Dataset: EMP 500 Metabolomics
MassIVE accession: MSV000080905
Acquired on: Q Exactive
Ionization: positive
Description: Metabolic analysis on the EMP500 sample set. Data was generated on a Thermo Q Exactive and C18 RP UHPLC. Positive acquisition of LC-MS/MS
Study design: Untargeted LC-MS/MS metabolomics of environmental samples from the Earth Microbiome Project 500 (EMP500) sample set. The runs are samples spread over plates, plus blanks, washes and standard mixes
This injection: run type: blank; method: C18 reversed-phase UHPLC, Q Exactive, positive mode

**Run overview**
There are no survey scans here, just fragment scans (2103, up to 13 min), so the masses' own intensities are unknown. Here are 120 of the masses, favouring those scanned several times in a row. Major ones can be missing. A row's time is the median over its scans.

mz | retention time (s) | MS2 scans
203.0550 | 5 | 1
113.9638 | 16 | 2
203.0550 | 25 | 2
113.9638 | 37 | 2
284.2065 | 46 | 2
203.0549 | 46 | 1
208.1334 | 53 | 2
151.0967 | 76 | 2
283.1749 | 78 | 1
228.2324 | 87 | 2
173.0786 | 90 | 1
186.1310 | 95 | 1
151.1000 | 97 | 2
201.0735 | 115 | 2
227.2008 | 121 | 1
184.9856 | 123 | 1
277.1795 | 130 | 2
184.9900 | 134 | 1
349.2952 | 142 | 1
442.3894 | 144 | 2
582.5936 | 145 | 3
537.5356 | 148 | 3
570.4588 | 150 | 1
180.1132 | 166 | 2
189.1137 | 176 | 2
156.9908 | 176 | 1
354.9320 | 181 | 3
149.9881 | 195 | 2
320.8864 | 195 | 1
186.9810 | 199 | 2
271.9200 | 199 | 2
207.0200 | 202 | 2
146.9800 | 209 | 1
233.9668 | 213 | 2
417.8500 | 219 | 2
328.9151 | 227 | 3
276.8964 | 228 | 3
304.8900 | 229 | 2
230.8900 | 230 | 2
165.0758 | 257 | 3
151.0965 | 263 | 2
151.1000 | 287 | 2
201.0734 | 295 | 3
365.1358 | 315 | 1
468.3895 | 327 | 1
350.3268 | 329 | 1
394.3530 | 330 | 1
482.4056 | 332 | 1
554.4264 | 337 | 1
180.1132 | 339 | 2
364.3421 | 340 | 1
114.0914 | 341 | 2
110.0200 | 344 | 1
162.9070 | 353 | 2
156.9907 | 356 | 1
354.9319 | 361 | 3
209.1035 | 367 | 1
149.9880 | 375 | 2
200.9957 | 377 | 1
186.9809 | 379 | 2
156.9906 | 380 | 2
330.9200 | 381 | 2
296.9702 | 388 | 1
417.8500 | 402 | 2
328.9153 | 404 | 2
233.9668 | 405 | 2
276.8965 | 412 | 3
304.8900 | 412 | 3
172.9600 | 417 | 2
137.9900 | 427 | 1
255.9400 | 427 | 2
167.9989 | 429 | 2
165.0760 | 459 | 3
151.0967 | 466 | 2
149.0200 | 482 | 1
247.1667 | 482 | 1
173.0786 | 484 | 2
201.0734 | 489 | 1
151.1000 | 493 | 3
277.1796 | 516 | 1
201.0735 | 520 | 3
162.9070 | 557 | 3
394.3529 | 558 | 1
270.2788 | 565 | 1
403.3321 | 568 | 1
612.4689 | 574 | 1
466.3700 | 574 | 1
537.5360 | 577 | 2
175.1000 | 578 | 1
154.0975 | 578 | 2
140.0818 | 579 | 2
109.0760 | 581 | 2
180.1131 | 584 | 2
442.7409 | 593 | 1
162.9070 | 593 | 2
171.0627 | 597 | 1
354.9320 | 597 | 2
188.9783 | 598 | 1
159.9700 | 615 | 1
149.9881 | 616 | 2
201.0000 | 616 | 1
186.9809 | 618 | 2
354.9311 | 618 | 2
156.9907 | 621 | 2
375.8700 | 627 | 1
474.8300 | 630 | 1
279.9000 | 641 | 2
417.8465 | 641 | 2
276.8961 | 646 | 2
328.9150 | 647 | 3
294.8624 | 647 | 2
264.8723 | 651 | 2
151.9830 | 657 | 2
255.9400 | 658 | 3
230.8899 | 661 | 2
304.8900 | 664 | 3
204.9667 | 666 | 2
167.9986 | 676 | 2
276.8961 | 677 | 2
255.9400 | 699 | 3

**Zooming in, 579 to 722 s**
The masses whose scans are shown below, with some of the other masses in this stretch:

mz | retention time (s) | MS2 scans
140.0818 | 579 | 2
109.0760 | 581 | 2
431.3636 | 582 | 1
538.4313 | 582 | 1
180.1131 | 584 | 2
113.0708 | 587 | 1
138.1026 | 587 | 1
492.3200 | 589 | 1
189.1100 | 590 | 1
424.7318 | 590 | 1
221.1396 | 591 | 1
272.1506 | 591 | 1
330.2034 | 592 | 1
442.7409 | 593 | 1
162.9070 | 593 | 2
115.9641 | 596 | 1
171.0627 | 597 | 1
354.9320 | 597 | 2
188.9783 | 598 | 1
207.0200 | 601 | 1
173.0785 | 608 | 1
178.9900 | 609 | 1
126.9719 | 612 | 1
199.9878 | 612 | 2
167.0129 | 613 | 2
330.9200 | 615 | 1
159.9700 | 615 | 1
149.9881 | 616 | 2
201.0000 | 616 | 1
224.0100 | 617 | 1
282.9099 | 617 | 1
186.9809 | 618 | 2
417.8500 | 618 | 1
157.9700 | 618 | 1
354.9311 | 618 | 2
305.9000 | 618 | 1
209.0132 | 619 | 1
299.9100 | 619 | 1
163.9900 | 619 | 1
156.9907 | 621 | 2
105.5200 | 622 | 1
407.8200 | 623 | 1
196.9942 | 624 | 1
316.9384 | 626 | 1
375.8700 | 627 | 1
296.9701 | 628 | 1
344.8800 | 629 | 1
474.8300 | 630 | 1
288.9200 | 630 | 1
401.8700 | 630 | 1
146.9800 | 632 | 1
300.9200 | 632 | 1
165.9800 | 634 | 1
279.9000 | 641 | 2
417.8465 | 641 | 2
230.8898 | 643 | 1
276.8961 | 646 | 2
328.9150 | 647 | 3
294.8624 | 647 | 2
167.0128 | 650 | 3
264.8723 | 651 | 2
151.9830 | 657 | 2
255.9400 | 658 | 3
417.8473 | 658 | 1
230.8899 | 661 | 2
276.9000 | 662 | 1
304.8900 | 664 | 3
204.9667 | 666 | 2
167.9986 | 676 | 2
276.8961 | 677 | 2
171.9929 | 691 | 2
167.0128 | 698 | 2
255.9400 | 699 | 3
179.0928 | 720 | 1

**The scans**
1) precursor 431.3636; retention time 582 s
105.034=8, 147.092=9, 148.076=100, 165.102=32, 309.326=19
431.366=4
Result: Likely formula C27H46N2O2 ([M+H]+, ion C27H47N2O2+). Class: Benzene and substituted derivatives.
Peak assignments: m/z 431.366 C27H47N2O2+ (precursor); m/z 165.102 C9H13N2O+; m/z 148.076 C9H10NO+; m/z 147.092 C9H11N2+; m/z 105.034 C7H5O+

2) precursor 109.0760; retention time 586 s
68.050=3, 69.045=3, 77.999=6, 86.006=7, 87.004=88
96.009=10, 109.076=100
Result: Likely formula C6H8N2 ([M+H]+, ion C6H9N2+).

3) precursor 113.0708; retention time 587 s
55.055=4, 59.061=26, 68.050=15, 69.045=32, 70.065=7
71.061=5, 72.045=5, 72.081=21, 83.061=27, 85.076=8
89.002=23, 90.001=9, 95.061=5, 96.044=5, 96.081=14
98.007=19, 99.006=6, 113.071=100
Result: Likely formula C5H8N2O ([M+H]+, ion C5H9N2O+).
Peak assignments: m/z 113.071 C5H9N2O+ (precursor); m/z 96.044 C5H6NO+ (NH3 lost); m/z 95.061 C5H7N2+ (H2O lost); m/z 85.076 C4H9N2+ (CO lost); m/z 83.061 C4H7N2+ (CH2O lost); m/z 72.045 C3H6NO+ (C2H3N lost); m/z 71.061 C3H7N2+ (C2H2O lost); m/z 70.065 C4H8N+ (HNCO lost); m/z 69.045 C3H5N2+ (C2H4O lost); m/z 68.050 C4H6N+ (CH3NO lost); m/z 59.061 C2H7N2+ (C3H2O lost); m/z 55.055 C4H7+ (CH2N2O lost)

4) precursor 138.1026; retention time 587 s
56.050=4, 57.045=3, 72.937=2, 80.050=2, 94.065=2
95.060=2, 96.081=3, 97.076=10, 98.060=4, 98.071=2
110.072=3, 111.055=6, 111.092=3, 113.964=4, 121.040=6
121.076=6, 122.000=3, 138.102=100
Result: Ion formula probably C7H12N3+.
Peak assignments: m/z 138.102 C7H12N3+ (precursor); m/z 121.076 C7H9N2+ (NH3 lost); m/z 111.092 C6H11N2+ (HCN lost); m/z 110.072 C5H8N3+ (C2H4 lost); m/z 98.071 C4H8N3+ (C3H4 lost); m/z 97.076 C5H9N2+ (C2H3N lost); m/z 96.081 C6H10N+ (CH2N2 lost); m/z 95.060 C5H7N2+ (C2H5N lost); m/z 94.065 C6H8N+ (CH4N2 lost); m/z 80.050 C5H6N+ (C2H6N2 lost); m/z 57.045 C2H5N2+ (C5H7N lost); m/z 56.050 C3H6N+ (C4H6N2 lost)

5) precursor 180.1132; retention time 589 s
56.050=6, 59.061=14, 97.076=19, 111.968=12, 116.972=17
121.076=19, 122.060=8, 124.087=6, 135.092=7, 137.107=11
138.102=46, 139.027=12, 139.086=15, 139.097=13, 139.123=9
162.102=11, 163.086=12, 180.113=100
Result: Ion formula C9H14N3O+; adduct and structure open.
Peak assignments: m/z 180.113 C9H14N3O+ (precursor); m/z 163.086 C9H11N2O+ (NH3 lost); m/z 162.102 C9H12N3+ (H2O lost); m/z 139.086 C7H11N2O+ (C2H3N lost); m/z 138.102 C7H12N3+ (C2H2O lost); m/z 137.107 C8H13N2+ (HNCO lost); m/z 135.092 C8H11N2+ (CH3NO lost); m/z 124.087 C6H10N3+ (C3H4O lost); m/z 122.060 C7H8NO+ (C2H6N2 lost); m/z 121.076 C7H9N2+ (C2H5NO lost); m/z 97.076 C5H9N2+ (C4H5NO lost); m/z 59.061 C2H7N2+; m/z 56.050 C3H6N+

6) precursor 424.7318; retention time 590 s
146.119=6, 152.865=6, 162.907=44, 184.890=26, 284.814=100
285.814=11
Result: Reads as inorganic or metal-containing ion. This scan alone may not settle the call.

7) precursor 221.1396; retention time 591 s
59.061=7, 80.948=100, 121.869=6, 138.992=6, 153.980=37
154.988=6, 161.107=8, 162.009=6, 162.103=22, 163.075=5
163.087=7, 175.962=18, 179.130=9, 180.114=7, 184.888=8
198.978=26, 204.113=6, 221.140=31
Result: Ion formula C11H17N4O+; adduct and structure open. Another ion of the same compound would help confirm this. Some main peaks are unassigned, so the spectrum may be mixed.

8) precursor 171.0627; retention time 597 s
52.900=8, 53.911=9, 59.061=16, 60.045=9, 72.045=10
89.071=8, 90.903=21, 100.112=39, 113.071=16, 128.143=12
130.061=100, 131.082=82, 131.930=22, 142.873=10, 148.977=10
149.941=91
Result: Ion formula probably C6H12NaO4+. The call may need more than this one scan. Some main peaks are unassigned, so the spectrum may be mixed.

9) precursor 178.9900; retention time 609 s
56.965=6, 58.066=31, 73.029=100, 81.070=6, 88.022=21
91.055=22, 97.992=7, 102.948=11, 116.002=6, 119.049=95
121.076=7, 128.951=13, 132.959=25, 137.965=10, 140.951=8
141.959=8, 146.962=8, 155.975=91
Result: Probably not a sample metabolite as such: iron adduct ion, FeC6H7N2O+.

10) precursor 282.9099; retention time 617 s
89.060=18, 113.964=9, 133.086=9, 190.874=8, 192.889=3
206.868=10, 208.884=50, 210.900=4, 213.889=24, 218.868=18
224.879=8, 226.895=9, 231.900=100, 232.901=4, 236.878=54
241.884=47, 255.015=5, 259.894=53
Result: Reads as inorganic or metal-containing ion.

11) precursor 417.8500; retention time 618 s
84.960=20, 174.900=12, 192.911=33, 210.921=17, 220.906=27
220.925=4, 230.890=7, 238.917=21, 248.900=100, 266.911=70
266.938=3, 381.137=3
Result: Reads as inorganic or metal-containing ion.

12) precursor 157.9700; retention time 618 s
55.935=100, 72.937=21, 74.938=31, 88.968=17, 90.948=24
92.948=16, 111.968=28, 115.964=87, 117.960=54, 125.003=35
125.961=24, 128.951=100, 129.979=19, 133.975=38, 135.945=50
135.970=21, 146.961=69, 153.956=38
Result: Reads as inorganic or metal-containing ion.

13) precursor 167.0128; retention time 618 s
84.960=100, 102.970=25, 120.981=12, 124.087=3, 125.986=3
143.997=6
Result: Reads as inorganic or metal-containing ion.

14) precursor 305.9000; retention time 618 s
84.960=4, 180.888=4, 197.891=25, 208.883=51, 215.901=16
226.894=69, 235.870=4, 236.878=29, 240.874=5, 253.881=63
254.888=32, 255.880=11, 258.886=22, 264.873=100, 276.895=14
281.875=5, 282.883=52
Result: Reads as inorganic or metal-containing ion.

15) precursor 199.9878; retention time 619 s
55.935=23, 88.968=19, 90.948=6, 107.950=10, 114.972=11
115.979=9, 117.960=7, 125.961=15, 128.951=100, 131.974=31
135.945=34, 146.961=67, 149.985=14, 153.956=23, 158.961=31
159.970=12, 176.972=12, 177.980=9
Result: Reads as inorganic or metal-containing ion.

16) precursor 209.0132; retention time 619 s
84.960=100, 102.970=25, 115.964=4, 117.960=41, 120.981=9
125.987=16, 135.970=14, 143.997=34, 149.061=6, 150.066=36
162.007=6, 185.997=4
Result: Reads as inorganic or metal-containing ion.

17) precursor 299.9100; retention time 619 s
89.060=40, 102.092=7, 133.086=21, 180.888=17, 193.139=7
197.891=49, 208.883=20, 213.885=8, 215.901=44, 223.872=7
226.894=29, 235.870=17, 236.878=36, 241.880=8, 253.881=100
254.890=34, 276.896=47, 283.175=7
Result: Reads as inorganic or metal-containing ion.

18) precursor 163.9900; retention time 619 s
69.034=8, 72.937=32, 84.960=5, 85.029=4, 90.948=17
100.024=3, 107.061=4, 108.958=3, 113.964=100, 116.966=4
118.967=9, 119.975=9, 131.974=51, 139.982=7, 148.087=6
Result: Reads as inorganic or metal-containing ion.

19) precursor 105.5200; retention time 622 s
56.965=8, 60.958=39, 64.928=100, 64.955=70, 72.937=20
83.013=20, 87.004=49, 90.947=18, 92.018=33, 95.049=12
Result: Formula: undetermined. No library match.

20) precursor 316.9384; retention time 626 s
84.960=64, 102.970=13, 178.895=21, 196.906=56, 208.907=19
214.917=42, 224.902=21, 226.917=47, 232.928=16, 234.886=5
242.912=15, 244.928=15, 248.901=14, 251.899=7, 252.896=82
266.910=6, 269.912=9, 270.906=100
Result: Reads as inorganic or metal-containing ion.

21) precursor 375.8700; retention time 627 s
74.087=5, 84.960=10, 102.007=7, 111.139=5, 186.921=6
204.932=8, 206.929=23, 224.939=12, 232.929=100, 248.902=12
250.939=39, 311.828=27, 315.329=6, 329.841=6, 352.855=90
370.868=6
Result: Reads as inorganic or metal-containing ion.

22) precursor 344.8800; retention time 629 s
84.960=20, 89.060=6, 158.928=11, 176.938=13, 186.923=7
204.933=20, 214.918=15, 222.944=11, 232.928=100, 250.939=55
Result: Reads as inorganic or metal-containing ion.

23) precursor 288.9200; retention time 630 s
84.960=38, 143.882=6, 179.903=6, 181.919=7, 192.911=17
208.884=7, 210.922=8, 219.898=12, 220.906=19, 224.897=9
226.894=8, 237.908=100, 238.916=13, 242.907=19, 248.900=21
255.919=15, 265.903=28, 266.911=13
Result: Reads as inorganic or metal-containing ion.

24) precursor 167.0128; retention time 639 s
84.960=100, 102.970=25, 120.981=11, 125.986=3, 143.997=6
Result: Probably not a sample metabolite as such: calcium adduct ion, CaC5H7N2O2+.

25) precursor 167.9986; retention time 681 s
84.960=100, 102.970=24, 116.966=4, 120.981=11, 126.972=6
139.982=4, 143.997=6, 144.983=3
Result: Reads as inorganic or metal-containing ion.

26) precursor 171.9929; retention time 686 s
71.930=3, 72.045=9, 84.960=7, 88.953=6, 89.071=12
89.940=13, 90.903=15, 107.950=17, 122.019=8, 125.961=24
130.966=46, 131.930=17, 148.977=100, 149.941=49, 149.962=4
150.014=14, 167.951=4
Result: Reads as inorganic or metal-containing ion.

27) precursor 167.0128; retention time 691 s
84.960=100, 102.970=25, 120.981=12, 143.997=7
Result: Reads as inorganic or metal-containing ion.

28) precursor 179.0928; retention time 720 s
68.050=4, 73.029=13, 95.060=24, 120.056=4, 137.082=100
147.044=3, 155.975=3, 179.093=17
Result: Ion formula C8H11N4O+; adduct and structure open.
Peak assignments: m/z 179.093 C8H11N4O+ (precursor); m/z 137.082 C6H9N4+ (C2H2O lost); m/z 95.060 C5H7N2+ (C3H4N2O lost)

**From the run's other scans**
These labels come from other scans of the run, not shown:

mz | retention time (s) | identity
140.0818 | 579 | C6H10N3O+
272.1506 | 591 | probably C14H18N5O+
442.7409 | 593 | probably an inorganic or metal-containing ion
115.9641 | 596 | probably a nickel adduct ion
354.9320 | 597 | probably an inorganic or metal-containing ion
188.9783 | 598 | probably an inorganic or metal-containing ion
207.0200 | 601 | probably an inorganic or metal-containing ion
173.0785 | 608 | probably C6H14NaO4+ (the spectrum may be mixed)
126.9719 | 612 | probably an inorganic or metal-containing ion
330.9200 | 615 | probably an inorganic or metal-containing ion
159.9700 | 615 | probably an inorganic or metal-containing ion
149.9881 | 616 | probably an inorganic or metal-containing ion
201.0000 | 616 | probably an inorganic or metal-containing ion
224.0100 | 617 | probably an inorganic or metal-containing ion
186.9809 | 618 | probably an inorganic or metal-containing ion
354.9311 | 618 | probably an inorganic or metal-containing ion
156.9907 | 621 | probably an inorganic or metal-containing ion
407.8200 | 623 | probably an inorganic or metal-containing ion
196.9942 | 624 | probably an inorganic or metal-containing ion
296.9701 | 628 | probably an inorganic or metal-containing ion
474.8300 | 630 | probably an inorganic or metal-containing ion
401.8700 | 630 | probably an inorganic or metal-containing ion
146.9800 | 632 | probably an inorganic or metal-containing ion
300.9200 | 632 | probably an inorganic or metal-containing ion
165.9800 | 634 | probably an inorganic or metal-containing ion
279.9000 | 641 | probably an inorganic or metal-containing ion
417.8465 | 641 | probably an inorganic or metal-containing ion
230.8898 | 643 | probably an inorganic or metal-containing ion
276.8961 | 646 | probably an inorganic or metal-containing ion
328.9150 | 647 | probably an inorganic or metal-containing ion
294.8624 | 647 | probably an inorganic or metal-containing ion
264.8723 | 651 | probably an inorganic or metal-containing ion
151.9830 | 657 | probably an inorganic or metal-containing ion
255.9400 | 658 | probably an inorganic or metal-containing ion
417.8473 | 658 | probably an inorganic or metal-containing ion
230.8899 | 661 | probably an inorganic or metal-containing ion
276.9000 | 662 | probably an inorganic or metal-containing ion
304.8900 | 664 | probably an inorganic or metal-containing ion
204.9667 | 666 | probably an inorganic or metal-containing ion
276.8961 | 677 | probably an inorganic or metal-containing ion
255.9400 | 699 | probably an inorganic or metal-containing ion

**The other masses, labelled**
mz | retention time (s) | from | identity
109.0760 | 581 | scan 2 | probably C6H8N2 [M+H]+
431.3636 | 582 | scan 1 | probably C27H46N2O2 [M+H]+
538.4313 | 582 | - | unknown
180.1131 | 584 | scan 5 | C9H14N3O+
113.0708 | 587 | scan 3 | probably C5H8N2O [M+H]+
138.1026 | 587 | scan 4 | tentatively C7H12N3+
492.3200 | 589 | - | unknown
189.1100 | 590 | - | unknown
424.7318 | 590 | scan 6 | probably an inorganic or metal-containing ion
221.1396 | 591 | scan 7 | probably C11H17N4O+ (the spectrum may be mixed)
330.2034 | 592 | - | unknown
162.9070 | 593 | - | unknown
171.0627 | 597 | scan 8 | tentatively C6H12NaO4+ (the spectrum may be mixed)
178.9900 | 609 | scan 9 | probably an iron adduct ion
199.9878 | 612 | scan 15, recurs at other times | probably an inorganic or metal-containing ion (perhaps background, or a peak's tail)
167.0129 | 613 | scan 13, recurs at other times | probably an inorganic or metal-containing ion (perhaps background, or a peak's tail)
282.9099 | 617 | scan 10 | probably an inorganic or metal-containing ion
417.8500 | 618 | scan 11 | probably an inorganic or metal-containing ion
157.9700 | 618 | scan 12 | probably an inorganic or metal-containing ion
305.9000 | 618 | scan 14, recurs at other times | probably an inorganic or metal-containing ion (perhaps background, or a peak's tail)
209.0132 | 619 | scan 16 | probably an inorganic or metal-containing ion
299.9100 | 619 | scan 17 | probably an inorganic or metal-containing ion
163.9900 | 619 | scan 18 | probably an inorganic or metal-containing ion
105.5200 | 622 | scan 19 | unknown
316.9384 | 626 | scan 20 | probably an inorganic or metal-containing ion
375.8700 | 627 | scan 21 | probably an inorganic or metal-containing ion
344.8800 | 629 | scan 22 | probably an inorganic or metal-containing ion
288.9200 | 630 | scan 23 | probably an inorganic or metal-containing ion
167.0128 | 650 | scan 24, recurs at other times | probably a calcium adduct ion (perhaps background, or a peak's tail)
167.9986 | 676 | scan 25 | probably an inorganic or metal-containing ion
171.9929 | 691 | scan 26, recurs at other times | probably an inorganic or metal-containing ion (perhaps background, or a peak's tail)
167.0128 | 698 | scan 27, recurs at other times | probably an inorganic or metal-containing ion (perhaps background, or a peak's tail)
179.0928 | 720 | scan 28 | C8H11N4O+